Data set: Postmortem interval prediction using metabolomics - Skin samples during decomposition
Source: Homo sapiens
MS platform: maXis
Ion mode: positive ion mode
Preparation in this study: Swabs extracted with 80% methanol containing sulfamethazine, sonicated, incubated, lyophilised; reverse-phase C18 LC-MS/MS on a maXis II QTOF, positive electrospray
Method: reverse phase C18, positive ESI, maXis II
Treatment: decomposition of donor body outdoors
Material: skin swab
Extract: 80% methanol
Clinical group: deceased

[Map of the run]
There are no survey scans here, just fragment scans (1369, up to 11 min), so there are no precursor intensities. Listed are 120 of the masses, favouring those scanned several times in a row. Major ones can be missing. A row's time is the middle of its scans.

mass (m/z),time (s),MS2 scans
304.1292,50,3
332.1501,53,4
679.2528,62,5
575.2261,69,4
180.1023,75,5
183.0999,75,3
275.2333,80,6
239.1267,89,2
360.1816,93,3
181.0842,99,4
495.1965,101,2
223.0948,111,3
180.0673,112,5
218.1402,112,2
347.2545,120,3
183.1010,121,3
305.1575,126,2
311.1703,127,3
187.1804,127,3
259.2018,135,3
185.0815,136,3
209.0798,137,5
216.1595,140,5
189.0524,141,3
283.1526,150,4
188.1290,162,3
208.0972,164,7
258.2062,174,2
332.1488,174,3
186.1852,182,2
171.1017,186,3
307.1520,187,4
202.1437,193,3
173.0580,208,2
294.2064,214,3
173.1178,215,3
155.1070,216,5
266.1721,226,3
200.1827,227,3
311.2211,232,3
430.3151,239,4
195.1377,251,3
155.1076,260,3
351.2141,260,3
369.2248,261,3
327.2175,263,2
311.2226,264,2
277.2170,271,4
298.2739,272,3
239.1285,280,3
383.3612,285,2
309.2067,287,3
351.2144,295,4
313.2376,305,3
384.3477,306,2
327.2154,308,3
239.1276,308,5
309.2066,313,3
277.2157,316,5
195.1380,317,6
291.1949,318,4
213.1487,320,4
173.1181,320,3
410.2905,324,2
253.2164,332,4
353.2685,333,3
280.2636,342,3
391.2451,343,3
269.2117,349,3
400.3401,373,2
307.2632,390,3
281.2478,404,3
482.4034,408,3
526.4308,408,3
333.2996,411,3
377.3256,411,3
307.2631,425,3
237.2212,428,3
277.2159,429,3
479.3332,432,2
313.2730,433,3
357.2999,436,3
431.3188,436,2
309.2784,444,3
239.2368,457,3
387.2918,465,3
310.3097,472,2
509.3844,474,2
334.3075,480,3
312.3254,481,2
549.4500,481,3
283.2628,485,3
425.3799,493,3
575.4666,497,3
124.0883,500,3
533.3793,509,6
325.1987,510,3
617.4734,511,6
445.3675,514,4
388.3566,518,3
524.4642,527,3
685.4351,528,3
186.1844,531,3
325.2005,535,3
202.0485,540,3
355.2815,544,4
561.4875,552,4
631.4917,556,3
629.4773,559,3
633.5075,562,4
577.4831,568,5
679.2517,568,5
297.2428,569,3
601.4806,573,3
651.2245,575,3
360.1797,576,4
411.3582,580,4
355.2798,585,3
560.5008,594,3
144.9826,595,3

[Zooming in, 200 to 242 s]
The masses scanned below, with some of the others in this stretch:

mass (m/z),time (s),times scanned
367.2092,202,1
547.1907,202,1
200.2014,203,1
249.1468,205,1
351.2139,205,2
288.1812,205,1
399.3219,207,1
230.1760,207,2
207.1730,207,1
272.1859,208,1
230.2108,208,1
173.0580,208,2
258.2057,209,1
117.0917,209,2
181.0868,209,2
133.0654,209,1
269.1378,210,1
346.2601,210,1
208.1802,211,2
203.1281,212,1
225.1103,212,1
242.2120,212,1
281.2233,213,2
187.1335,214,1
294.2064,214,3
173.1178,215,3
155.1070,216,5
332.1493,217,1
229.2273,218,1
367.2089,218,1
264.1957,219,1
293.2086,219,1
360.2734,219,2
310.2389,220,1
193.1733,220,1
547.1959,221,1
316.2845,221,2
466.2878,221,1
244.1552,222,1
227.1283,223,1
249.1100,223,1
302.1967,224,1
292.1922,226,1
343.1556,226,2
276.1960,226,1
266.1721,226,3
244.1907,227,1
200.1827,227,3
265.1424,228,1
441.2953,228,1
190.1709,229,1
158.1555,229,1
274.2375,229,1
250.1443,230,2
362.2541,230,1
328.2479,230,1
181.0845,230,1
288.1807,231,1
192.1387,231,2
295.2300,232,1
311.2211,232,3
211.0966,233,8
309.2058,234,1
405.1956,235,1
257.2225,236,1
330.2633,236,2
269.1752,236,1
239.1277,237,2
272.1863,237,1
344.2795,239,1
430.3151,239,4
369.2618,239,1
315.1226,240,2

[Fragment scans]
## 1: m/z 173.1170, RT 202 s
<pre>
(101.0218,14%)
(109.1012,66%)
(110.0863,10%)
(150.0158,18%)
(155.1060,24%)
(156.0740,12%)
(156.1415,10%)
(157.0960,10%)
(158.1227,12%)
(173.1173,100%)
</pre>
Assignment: Ion C9H17O3+, likely [M+H]+ of C9H16O3; structure open. Estimated probability 0.95.
Peaks:
- 101.0218 C4H5O3+ loss of C5H12
- 109.1012 C8H13+ loss of CH2O2 + H2O
- 155.1060 C9H15O2+ loss of H2O
- 173.1173 C9H17O3+ precursor
Structure candidates for C9H16O3 [M+H]+, most likely first:
- Hexacyclonate, O=C(O)CC1(CO)CCCCC1 0.20
- other 0.80

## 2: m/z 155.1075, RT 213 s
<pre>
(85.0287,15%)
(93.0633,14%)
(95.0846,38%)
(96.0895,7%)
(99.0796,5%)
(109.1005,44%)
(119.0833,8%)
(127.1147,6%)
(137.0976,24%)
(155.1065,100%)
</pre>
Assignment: Ion C9H15O2+, likely [M+H]+ of C9H14O2; structure open. A better scan would help confirm this. Estimated probability 0.92.
Peaks:
- 85.0287 C4H5O2+ loss of C5H10
- 95.0846 C7H11+ loss of C2H4O2
- 99.0796 C6H11O+ loss of C3H4O
- 109.1005 C8H13+ loss of CH2O2
- 137.0976 C9H13O+ loss of H2O
- 155.1065 C9H15O2+ precursor
Structure candidates for C9H14O2 [M+H]+, most likely first:
- Octahydrocoumarin, trans-(-)-, O=C1CCC2CCCCC2O1 0.30
- 5-pent-1-enyloxolan-2-one, CCCC=CC1CCC(=O)O1 0.16
- 5-(3-methylbut-1-enyl)oxolan-2-one, CC(C)C=CC1CCC(=O)O1 0.04
- 5-(2,2-dimethylcyclopropyl)oxolan-2-one, CC1(C)CC1C1CCC(=O)O1 0.03
- other 0.47

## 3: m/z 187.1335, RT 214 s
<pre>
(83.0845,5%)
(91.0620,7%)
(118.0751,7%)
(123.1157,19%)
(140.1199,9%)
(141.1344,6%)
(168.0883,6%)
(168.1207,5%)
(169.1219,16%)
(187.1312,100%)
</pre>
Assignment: Ion formula probably C10H19O3+. Estimated probability 0.63.
Peaks:
- 83.0845 C6H11+
- 123.1157 C9H15+ loss of CH2O2 + H2O
- 169.1219 C10H17O2+ loss of H2O
- 187.1312 C10H19O3+ precursor
Structure candidates for C10H18O3 [M+H]+, most likely first:
- 3-(hydroxymethyl)-2,6-dimethylhept-3-enoic acid, CC(C)CC=C(CO)C(C)C(=O)O 0.12
- 2,5-diethyl-3-methyloxolane-3-carboxylic acid, CCC1CC(C)(C(=O)O)C(CC)O1 0.04
- 3-butyl-6-hydroxyoxepan-2-one, CCCCC1CCC(O)COC1=O 0.04
- other 0.80

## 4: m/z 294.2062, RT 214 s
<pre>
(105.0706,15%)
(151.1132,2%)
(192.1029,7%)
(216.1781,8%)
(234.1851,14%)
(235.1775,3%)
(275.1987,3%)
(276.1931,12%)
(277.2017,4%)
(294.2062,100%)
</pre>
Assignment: Composition C17H28NO3+; not identified further. Estimated probability 0.91.
Peaks:
- 105.0706 C8H9+
- 151.1132 C10H15O+
- 192.1029 C11H14NO2+
- 234.1851 C15H24NO+ loss of C2H4O2
- 276.1931 C17H26NO2+ loss of H2O
- 294.2062 C17H28NO3+ precursor

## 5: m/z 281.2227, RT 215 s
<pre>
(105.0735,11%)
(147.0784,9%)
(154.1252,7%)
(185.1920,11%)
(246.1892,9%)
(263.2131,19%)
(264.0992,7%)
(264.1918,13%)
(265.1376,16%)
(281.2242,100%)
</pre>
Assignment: Ion formula probably C16H29N2O2+.

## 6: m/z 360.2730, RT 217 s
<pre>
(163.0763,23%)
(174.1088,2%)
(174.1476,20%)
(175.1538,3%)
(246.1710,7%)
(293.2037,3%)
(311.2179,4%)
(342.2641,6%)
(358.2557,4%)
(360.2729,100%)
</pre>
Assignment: C19H38NO5+ fits the precursor's mass; [M+H]+ of C19H37NO5. Structure not assigned.
Peaks:
- 163.0763 C10H11O2+
- 174.1476 C9H20NO2+
- 246.1710 C12H24NO4+
- 342.2641 C19H36NO4+ loss of H2O
- 360.2729 C19H38NO5+ precursor

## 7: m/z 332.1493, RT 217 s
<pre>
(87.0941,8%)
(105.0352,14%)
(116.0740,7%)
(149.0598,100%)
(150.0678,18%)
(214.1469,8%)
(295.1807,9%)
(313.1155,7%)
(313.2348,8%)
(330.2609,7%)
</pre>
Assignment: Ion formula probably C18H22NO5+. Estimated probability 0.60.
Peaks:
- 105.0352 C7H5O+
- 149.0598 C9H9O2+

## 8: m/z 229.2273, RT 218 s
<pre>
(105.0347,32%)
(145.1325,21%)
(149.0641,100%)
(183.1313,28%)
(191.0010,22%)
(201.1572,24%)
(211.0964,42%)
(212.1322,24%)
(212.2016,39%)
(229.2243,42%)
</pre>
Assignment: Precursor loses NH3 to 212.2016. No formula scored well. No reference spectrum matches.

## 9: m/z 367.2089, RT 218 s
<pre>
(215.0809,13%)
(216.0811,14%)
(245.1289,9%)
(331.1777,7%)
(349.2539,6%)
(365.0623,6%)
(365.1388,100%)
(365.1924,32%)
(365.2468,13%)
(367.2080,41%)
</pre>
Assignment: Ion formula probably C18H32NaO6+. The call may need more than this one scan.

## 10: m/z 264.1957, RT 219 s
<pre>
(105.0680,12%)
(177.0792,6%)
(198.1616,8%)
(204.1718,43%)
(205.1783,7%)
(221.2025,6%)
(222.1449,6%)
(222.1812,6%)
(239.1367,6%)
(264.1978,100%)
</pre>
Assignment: Ion formula probably C16H26NO2+.

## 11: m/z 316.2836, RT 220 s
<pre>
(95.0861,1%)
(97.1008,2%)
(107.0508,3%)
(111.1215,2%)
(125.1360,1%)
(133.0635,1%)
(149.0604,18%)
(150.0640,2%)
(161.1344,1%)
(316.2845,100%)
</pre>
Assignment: Ion formula probably C18H38NO3+.

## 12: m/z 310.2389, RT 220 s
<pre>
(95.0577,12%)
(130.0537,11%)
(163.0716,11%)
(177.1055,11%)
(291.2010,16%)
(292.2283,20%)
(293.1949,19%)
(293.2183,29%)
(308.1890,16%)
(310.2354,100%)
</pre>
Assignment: Ion formula probably C18H32NO3+. A better scan would help confirm this.

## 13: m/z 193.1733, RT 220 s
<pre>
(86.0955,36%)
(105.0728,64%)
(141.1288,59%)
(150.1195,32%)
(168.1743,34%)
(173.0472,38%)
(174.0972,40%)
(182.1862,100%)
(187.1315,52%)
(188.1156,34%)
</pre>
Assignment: No formula scored well. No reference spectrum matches.

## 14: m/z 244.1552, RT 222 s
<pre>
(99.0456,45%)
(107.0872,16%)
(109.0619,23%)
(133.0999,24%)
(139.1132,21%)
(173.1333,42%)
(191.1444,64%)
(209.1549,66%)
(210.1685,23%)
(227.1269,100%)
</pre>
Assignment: Ion formula probably C12H22NO4+. A better scan would help confirm this.

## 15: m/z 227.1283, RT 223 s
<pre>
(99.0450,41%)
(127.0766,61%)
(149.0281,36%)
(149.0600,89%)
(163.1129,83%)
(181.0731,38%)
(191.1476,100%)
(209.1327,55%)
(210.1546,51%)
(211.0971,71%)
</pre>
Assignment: Precursor loses CH2O2 + H2O to 163.1129. No formula scored well. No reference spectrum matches.

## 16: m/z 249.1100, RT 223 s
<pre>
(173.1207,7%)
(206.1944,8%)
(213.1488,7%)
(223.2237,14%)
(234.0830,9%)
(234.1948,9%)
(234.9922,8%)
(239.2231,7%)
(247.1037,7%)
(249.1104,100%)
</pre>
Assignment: Ion formula probably C12H18NaO4+. This ion alone may not settle the call.

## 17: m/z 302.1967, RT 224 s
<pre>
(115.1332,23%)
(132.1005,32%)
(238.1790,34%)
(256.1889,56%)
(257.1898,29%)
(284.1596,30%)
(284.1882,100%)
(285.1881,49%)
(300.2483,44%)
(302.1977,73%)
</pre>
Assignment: Ion formula probably C15H28NO5+. A better scan would help confirm this.

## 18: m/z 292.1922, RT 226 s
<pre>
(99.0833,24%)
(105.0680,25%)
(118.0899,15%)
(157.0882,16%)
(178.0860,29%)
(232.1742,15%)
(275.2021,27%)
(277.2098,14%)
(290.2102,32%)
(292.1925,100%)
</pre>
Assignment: Ion formula probably C17H26NO3+. A better scan would help confirm this. Much of the strong signal is not assigned to this ion.

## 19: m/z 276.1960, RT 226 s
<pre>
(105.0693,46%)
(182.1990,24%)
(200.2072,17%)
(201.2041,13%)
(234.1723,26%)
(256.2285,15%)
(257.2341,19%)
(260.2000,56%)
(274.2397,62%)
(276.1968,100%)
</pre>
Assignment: Ion formula probably C17H26NO2+.

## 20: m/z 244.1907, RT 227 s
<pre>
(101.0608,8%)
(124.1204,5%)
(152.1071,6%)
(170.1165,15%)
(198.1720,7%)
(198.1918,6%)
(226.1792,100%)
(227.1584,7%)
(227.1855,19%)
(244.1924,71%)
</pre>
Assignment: Ion formula probably C13H26NO3+. A better scan would help confirm this. Estimated probability 0.86.
Peaks:
- 101.0608 C5H9O2+
- 170.1165 C9H16NO2+ loss of C4H10O
- 226.1792 C13H24NO2+ loss of H2O
- 244.1924 C13H26NO3+ precursor

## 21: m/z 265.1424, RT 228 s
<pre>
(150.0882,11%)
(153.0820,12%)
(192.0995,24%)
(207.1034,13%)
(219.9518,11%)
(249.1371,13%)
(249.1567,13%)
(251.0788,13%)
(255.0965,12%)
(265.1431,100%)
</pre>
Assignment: Ion formula probably C15H21O4+.

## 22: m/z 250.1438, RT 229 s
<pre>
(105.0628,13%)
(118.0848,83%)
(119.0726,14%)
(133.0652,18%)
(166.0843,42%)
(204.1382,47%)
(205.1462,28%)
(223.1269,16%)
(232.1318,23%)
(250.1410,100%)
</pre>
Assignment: Composition C14H20NO3+; not identified further. Estimated probability 0.92.
Peaks:
- 118.0848 C5H12NO2+
- 133.0652 C9H9O+
- 204.1382 C13H18NO+ loss of CH2O2
- 232.1318 C14H18NO2+ loss of H2O
- 250.1410 C14H20NO3+ precursor

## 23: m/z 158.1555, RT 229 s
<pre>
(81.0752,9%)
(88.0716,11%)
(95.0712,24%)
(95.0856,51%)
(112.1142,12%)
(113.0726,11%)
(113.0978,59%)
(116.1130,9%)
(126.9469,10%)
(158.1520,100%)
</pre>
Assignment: Precursor loses C2H7N to 113.0978, C2H6O to 112.1142. By mass alone: 113.0978 C7H13O+. No formula scored well. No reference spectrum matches.

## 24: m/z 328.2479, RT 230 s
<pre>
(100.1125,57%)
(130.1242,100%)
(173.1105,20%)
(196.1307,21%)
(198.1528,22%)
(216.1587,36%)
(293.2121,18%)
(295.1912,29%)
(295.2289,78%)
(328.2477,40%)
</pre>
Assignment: Ion formula probably C18H34NO4+. Estimated probability 0.63.
Peaks:
- 100.1125 C6H14N+
- 130.1242 C7H16NO+
- 216.1587 C11H22NO3+
- 293.2121 C18H29O3+ loss of H2O + NH3
- 328.2477 C18H34NO4+ precursor

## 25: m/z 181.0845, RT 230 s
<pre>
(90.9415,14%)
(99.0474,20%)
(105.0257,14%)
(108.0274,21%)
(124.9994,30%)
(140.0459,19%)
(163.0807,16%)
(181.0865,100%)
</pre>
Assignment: Composition C10H13O3+; not identified further. A better scan would help confirm this.

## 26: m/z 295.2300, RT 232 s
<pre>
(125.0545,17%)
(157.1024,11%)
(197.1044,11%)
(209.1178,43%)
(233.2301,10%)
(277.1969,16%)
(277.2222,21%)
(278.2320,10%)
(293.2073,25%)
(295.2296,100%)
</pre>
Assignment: Precursor loses H2O to 277.2222. No formula scored well. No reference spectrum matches.

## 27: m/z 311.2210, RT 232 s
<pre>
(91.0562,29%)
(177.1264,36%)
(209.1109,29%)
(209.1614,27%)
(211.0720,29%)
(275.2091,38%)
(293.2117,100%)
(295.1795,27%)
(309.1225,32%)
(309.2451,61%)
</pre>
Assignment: Ion formula probably C18H31O4+. A better scan would help confirm this. Much of the strong signal is not assigned to this ion.

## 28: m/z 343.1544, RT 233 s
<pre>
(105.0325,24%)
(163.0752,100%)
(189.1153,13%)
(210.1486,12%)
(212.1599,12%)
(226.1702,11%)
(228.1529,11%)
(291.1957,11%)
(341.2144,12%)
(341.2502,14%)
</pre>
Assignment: Likely Di(propylene glycol) dibenzoate, CC(COCC(C)OC(=O)c1ccccc1)OC(=O)c1ccccc1 or a close isomer (C20H22O5, [M+H]+). Estimated probability 0.75.
Peaks:
- 105.0325 C7H5O+
- 163.0752 C10H11O2+
Structure candidates for C20H22O5 [M+H]+, most likely first:
- Di(propylene glycol) dibenzoate, CC(COCC(C)OC(=O)c1ccccc1)OC(=O)c1ccccc1 0.43
- 2-(2-benzoyloxypropoxy)propyl benzoate, CC(COC(=O)c1ccccc1)OCC(C)OC(=O)c1ccccc1 0.06
- 3-(3-benzoyloxypropoxy)propyl benzoate, O=C(OCCCOCCCOC(=O)c1ccccc1)c1ccccc1 0.05
- other 0.46

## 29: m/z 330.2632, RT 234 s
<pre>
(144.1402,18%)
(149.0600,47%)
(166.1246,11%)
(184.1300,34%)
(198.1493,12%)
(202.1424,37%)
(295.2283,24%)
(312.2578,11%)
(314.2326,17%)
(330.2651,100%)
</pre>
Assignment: Ion formula probably C18H36NO4+. Estimated probability 0.87.
Peaks:
- 144.1402 C8H18NO+
- 149.0600 C9H9O2+
- 166.1246 C10H16NO+
- 198.1493 C11H20NO2+
- 202.1424 C10H20NO3+
- 295.2283 C18H31O3+ loss of H2O + NH3
- 314.2326 C17H32NO4+ loss of CH4
- 330.2651 C18H36NO4+ precursor

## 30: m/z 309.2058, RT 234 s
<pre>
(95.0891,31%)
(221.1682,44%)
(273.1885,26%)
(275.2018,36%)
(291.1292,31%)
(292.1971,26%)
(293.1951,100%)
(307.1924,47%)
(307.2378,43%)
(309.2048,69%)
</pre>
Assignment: Ion formula probably C18H29O4+. A better scan would help confirm this. Much of the strong signal is not assigned to this ion.

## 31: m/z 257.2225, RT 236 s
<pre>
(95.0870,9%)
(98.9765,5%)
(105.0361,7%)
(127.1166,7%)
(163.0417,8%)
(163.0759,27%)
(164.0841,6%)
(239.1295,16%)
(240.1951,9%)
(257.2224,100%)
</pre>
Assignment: Precursor loses NH3 to 240.1951. By mass alone: 95.0870 C7H11+. No formula scored well. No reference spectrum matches.

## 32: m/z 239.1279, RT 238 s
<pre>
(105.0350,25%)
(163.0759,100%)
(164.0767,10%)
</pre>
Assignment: Ion C13H19O4+, likely [M+H]+ of C13H18O4; structure open. Estimated probability 1.00.
Peaks:
- 105.0350 C7H5O+
- 163.0759 C10H11O2+ loss of C3H8O2

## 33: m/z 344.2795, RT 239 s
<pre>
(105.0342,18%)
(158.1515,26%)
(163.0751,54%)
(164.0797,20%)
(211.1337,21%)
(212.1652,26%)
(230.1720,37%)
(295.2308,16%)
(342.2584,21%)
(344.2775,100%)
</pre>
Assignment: Ion formula probably C19H38NO4+.

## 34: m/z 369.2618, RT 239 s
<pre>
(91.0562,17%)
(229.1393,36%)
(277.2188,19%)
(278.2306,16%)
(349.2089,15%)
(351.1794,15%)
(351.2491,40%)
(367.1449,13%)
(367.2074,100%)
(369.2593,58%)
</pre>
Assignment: Ion formula probably C21H37O5+. A better scan would help confirm this.

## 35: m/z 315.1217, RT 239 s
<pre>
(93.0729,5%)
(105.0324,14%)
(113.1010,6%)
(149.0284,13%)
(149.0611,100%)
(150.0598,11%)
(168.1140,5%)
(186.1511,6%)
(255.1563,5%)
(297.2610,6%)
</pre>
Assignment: Ion formula probably C18H19O5+. Estimated probability 0.59.
Peaks:
- 105.0324 C7H5O+
- 149.0611 C9H9O2+
Structure candidates for C18H18O5 [M+H]+, most likely first:
- Diethylene glycol dibenzoate, O=C(OCCOCCOC(=O)c1ccccc1)c1ccccc1 0.41
- other 0.59

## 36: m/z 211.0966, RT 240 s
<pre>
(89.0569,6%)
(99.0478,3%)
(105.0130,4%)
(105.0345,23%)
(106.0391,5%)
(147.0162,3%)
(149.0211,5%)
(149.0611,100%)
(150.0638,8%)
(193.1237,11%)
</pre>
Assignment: [M+H]+ of C11H14O4, probably 2-(2-Hydroxyethoxy)ethyl benzoate, O=C(OCCOCCO)c1ccccc1. A better scan would help confirm this. Estimated probability 0.76.
Peaks:
- 105.0345 C7H5O+ benzoyl
- 149.0611 C9H9O2+ (piece *CCOC(=O)c1ccccc1)
Structure candidates for C11H14O4 [M+H]+, most likely first:
- 2-(2-Hydroxyethoxy)ethyl benzoate, O=C(OCCOCCO)c1ccccc1 0.76
- other 0.24

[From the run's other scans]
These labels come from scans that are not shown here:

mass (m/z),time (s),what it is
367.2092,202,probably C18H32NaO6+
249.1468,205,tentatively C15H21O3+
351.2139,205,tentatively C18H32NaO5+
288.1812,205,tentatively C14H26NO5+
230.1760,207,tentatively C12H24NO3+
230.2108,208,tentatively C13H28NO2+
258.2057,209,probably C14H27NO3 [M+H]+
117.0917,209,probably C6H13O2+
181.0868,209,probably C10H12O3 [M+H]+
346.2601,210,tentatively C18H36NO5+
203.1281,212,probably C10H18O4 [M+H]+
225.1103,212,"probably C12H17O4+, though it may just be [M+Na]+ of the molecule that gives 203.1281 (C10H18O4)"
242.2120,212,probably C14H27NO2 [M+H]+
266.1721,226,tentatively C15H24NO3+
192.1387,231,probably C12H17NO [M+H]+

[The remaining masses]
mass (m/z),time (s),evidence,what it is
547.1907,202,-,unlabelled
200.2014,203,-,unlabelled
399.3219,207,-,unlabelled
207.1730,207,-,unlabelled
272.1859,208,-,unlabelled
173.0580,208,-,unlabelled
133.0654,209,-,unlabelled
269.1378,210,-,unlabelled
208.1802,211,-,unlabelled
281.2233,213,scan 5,tentatively C16H29N2O2+
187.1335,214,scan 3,tentatively C10H19O3+
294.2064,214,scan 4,C17H28NO3+
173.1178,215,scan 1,probably C9H16O3 [M+H]+
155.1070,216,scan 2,probably C9H14O2 [M+H]+
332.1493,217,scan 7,tentatively C18H22NO5+
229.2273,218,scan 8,unlabelled
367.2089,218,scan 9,tentatively C18H32NaO6+
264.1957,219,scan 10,tentatively C16H26NO2+
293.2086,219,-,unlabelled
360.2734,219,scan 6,probably C19H37NO5 [M+H]+
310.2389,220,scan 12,tentatively C18H32NO3+
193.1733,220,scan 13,unlabelled
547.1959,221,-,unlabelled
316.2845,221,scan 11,tentatively C18H38NO3+
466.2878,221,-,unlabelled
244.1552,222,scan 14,tentatively C12H22NO4+
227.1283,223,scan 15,unlabelled
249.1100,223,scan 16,tentatively C12H18NaO4+
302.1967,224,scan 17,tentatively C15H28NO5+
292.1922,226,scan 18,tentatively C17H26NO3+ (the spectrum may be mixed)
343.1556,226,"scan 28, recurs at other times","likely Di(propylene glycol) dibenzoate or an isomer, C20H22O5 [M+H]+, usually a lab contaminant (perhaps background, or a peak's tail)"
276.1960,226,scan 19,tentatively C17H26NO2+
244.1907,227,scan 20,tentatively C13H26NO3+
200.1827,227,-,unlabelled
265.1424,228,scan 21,tentatively C15H21O4+
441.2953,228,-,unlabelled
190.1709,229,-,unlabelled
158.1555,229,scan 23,unlabelled
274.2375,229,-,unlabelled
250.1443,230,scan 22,C14H20NO3+
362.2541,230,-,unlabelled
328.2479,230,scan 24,tentatively C18H34NO4+
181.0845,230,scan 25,probably C10H13O3+
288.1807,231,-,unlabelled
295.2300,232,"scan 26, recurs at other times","unlabelled (perhaps background, or a peak's tail)"
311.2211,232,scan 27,tentatively C18H31O4+ (the spectrum may be mixed)
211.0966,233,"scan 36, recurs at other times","likely 2-(2-Hydroxyethoxy)ethyl benzoate, C11H14O4 [M+H]+, usually a lab contaminant (perhaps background, or a peak's tail)"
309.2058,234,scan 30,tentatively C18H29O4+ (the spectrum may be mixed)
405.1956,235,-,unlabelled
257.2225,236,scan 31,unlabelled
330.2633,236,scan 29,tentatively C18H36NO4+
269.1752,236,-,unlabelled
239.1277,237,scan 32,probably C13H18O4 [M+H]+
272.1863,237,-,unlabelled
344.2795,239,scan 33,tentatively C19H38NO4+
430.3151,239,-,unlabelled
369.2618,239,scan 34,tentatively C21H37O5+
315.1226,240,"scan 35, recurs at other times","tentatively C18H19O5+ (perhaps background, or a peak's tail)"